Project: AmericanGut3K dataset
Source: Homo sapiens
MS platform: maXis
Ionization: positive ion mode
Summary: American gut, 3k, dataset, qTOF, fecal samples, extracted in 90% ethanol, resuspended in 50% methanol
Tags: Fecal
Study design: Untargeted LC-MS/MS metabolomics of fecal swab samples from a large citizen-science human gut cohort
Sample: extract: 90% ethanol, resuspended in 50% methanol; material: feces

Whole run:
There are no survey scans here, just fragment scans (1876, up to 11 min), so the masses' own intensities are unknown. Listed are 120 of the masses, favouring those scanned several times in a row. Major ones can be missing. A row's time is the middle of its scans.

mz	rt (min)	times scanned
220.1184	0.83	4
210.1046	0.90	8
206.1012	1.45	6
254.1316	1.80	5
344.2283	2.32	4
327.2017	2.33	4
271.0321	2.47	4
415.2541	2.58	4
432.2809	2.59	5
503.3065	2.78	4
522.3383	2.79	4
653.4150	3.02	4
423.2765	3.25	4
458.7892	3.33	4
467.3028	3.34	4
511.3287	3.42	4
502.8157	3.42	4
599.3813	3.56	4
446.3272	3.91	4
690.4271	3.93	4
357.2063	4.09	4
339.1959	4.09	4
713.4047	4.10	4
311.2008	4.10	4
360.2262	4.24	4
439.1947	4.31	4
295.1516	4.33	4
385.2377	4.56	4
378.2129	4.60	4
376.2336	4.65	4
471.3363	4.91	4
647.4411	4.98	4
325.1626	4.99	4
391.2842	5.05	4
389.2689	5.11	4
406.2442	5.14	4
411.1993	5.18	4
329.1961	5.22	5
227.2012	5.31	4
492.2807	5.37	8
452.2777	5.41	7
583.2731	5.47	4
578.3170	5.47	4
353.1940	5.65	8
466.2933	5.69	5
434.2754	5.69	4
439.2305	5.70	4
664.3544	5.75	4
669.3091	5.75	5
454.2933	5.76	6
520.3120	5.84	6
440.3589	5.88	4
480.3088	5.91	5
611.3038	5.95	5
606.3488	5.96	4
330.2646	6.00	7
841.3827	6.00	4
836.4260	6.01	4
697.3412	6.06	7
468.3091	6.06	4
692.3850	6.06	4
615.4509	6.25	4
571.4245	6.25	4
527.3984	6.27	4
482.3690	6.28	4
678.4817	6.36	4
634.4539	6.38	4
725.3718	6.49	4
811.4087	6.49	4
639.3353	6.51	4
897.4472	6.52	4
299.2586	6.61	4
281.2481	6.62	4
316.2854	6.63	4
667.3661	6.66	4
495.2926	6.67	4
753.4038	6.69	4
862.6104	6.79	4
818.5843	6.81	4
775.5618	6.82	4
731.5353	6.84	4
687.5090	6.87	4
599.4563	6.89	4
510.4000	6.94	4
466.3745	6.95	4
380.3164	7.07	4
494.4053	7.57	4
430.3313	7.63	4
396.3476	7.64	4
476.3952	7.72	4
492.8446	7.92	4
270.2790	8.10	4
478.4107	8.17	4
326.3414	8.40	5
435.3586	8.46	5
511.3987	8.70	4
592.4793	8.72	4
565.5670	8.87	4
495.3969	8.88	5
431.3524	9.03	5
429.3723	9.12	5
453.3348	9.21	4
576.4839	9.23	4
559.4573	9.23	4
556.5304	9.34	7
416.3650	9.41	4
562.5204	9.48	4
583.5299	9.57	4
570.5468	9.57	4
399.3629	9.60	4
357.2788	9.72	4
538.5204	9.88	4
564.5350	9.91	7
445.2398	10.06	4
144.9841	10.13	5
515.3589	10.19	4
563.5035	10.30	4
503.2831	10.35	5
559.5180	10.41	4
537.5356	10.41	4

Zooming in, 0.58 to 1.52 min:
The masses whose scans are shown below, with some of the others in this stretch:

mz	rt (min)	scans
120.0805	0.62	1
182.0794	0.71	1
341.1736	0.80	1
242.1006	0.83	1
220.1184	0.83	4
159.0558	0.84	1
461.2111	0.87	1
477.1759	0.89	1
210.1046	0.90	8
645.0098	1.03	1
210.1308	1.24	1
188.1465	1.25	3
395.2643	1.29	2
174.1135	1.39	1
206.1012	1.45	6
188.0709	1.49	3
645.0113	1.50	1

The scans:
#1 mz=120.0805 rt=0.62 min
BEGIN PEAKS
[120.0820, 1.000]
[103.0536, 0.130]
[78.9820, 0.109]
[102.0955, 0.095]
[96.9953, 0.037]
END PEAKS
The ion is C8H10N+.

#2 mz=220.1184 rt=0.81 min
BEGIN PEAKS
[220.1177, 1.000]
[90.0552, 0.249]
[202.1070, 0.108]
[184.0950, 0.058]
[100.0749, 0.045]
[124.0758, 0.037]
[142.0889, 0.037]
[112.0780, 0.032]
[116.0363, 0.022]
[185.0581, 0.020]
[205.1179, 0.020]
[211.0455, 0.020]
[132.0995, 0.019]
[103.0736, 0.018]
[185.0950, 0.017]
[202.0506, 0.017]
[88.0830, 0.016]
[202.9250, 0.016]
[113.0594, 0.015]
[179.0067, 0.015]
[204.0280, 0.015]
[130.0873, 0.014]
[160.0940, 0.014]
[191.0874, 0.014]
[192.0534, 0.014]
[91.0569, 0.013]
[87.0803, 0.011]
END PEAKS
Likely pantothenic acid, CC(C)(CO)C(O)C(=O)NCCC(=O)O (C9H17NO5, [M+H]+). Estimated probability 0.86. Likely class: Organooxygen compounds. A better scan would help confirm this.
Structure candidates for C9H17NO5 [M+H]+, most likely first: pantothenic acid, CC(C)(CO)C(O)C(=O)NCCC(=O)O: 0.86; something else: 0.14
Peak assignments: m/z 87.0803 C5H11O+; m/z 90.0552 C3H8NO2+; m/z 100.0749 C5H10NO+; m/z 113.0594 C6H9O2+; m/z 124.0758 C7H10NO+; m/z 130.0873 C6H12NO2+; m/z 202.1070 C9H16NO4+; m/z 220.1177 C9H18NO5+ precursor

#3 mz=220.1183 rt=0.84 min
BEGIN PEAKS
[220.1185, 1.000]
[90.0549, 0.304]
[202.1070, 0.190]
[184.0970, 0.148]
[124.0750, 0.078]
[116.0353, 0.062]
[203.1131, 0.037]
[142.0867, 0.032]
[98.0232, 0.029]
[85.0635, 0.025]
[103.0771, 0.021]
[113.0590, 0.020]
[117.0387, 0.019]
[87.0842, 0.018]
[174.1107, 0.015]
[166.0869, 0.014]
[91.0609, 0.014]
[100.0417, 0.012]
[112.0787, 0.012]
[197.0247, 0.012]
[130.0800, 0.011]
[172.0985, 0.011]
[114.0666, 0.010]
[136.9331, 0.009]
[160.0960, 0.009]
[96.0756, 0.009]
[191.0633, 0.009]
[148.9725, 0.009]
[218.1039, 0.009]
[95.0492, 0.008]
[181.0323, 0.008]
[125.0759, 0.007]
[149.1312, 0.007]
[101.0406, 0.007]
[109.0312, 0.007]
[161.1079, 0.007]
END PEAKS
Formula C9H17NO5, ion [M+H]+. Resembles pantothenic acid (CC(C)(CO)C(O)C(=O)NCCC(=O)O) but not peak for peak; possibly an isomer. Belongs to Organic oxygen compounds > Organooxygen compounds.
Peak assignments: m/z 90.0549 C3H8NO2+; m/z 95.0492 C6H7O+; m/z 98.0232 C4H4NO2+; m/z 113.0590 C6H9O2+; m/z 116.0353 C4H6NO3+; m/z 124.0750 C7H10NO+; m/z 142.0867 C7H12NO2+; m/z 160.0960 C7H14NO3+; m/z 184.0970 C9H14NO3+; m/z 202.1070 C9H16NO4+; m/z 220.1185 C9H18NO5+ precursor

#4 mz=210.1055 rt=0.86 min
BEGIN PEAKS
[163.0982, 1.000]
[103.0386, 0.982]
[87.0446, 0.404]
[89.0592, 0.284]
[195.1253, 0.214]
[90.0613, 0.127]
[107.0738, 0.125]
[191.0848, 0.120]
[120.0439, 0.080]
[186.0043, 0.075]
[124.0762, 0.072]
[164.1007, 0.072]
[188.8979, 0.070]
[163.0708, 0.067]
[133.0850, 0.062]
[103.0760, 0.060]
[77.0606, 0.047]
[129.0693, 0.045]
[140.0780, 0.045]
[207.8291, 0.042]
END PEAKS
No annotation.

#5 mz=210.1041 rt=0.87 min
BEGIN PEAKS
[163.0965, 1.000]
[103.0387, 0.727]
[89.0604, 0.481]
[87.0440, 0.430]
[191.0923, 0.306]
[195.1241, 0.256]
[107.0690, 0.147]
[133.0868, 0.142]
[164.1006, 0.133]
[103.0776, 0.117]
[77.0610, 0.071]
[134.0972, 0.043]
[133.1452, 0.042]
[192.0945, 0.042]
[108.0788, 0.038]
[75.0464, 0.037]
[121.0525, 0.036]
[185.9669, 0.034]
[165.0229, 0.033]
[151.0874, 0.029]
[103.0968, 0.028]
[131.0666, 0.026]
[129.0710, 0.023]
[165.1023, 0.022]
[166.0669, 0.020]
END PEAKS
No annotation.

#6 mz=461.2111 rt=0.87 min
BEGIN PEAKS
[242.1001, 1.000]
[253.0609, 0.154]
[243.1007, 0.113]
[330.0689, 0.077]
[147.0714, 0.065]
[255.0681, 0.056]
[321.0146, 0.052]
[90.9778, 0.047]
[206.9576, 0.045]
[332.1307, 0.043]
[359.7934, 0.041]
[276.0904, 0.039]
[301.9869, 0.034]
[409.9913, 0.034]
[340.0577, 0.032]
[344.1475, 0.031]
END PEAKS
Comes out with scan 2, and the two masses fit one molecule, C9H17NO5, as [M+H]+ there and [2M+Na]+ here. So this ion is probably C18H34N2NaO10+.
Peak assignments: m/z 242.1001 C9H17NNaO5+; m/z 332.1307 C12H23NNaO8+

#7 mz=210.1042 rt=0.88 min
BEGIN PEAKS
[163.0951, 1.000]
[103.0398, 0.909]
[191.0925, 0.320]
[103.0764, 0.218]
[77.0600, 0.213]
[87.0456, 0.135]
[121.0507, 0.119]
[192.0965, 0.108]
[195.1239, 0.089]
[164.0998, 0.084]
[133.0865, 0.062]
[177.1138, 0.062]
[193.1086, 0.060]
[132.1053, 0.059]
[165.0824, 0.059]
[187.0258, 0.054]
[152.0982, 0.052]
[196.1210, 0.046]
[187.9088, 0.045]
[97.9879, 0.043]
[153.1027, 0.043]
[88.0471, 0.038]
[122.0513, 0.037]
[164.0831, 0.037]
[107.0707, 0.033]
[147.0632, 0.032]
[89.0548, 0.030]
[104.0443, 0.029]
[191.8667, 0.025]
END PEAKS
Unassigned.

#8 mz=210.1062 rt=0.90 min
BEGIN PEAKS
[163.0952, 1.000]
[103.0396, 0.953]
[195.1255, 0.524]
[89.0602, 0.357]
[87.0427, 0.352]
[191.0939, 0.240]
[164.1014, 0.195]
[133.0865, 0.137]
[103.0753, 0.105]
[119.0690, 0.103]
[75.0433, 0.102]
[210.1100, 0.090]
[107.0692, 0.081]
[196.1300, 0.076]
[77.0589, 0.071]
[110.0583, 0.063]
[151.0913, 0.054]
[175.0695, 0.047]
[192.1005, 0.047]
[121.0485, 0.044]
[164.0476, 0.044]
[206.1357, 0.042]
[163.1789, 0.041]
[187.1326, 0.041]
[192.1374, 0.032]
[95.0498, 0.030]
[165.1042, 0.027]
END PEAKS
Small ions: 77.0589 C3H9O2+, 75.0433 C3H7O2+.

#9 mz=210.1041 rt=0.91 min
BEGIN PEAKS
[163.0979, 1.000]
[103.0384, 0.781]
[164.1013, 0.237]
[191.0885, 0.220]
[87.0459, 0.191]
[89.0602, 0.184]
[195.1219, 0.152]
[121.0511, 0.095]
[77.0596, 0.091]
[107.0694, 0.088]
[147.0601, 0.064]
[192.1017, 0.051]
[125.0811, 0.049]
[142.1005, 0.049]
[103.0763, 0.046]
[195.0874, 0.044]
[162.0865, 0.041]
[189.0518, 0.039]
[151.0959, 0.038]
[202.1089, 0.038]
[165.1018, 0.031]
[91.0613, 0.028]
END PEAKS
Unknown.

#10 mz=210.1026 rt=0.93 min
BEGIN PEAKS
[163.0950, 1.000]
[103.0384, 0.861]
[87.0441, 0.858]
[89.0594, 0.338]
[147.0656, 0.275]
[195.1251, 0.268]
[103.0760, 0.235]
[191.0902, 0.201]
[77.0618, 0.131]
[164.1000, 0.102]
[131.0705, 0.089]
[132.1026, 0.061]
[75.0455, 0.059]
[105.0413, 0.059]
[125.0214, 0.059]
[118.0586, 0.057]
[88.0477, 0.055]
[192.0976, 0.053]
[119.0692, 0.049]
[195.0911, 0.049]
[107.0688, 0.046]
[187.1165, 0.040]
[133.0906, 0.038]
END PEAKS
Small ions: 132.1026 C6H14NO2+, 103.0760 C5H11O2+.

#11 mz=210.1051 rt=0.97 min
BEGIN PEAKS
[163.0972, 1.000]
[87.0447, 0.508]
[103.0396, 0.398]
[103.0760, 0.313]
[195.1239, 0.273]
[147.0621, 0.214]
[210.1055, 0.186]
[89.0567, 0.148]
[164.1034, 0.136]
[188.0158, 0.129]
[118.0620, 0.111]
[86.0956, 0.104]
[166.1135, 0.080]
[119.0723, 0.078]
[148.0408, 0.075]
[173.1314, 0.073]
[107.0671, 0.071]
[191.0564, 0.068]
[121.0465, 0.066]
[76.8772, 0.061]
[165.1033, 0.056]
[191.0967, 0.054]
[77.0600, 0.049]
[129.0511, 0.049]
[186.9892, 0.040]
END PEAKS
No confident match or formula.

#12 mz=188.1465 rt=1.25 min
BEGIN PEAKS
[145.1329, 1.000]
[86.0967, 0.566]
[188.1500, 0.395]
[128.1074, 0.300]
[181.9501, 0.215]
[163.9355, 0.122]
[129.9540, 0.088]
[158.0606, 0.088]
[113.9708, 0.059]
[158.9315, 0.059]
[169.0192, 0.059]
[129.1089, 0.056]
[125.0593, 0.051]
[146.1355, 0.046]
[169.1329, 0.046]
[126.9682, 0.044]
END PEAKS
Small ions: 86.0967 C5H12N+.

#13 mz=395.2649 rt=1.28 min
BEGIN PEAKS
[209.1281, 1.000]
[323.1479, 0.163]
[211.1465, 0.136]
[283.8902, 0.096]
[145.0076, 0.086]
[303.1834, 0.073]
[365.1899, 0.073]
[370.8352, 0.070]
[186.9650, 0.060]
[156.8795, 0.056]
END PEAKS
Ion formula probably C20H35N4O4+. Estimated probability 0.52.
Peak assignments: m/z 209.1281 C11H17N2O2+

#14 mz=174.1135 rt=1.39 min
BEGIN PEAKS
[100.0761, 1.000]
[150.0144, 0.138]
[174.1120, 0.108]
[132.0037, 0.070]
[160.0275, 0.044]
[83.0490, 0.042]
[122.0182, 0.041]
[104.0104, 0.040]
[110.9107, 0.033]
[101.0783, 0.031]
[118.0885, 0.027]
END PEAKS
Ion formula probably C8H16NO3+. A better scan would help confirm this. Estimated probability 0.56.
Peak assignments: m/z 83.0490 C5H7O+; m/z 100.0761 C5H10NO+; m/z 174.1120 C8H16NO3+ precursor

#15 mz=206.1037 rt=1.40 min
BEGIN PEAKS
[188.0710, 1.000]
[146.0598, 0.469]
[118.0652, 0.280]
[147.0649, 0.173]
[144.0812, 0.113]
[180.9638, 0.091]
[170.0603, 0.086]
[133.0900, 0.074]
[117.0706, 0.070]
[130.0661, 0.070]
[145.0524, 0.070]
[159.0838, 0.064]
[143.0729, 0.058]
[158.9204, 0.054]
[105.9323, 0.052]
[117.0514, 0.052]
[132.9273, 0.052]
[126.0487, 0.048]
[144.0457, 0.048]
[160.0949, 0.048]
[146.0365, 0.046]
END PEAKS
Small ions: 144.0812 C10H10N+.

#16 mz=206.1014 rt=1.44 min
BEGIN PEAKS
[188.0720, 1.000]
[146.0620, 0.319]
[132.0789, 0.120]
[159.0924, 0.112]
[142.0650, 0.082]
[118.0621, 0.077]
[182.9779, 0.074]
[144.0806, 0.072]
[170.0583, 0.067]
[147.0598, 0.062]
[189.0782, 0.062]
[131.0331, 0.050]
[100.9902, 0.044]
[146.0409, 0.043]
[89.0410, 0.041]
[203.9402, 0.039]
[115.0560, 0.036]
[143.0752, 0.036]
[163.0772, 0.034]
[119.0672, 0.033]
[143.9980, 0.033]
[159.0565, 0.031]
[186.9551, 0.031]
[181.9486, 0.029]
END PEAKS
Small ions: 144.0806 C10H10N+.

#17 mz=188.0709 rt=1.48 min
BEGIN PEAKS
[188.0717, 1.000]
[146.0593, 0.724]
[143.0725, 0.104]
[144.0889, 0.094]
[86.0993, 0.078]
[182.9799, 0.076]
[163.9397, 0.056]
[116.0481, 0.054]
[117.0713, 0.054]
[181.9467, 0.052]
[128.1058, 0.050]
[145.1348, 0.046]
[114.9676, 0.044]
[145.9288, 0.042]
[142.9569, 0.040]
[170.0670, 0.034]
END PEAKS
Ion formula probably C11H10NO2+. Estimated probability 0.86.
Peak assignments: m/z 143.0725 C10H9N+•; m/z 146.0593 C9H8NO+; m/z 188.0717 C11H10NO2+ precursor

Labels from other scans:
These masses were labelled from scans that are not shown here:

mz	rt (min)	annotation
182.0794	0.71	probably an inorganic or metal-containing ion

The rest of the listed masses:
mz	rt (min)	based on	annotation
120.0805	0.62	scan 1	probably C8H10N+
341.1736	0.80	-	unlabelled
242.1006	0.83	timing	probably [M+Na]+ of the molecule that gives 220.1184 (likely pantothenic acid)
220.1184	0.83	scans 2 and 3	likely pantothenic acid, C9H17NO5 [M+H]+
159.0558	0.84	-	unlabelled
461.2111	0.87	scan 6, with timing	probably [2M+Na]+ of the molecule that gives 220.1184 (likely pantothenic acid)
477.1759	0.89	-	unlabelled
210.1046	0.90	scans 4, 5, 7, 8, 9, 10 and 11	unlabelled
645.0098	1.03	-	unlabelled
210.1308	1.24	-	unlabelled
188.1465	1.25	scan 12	unlabelled
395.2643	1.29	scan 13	tentatively C20H35N4O4+
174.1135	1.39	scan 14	tentatively C8H16NO3+
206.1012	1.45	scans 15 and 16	unlabelled
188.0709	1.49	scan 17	tentatively C11H10NO2+
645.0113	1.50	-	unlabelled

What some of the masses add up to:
- At 0.83 min, 3 masses probably come from one molecule, likely pantothenic acid (C9H17NO5): 220.1184 [M+H]+, 242.1006 [M+Na]+ and 461.2111 [2M+Na]+.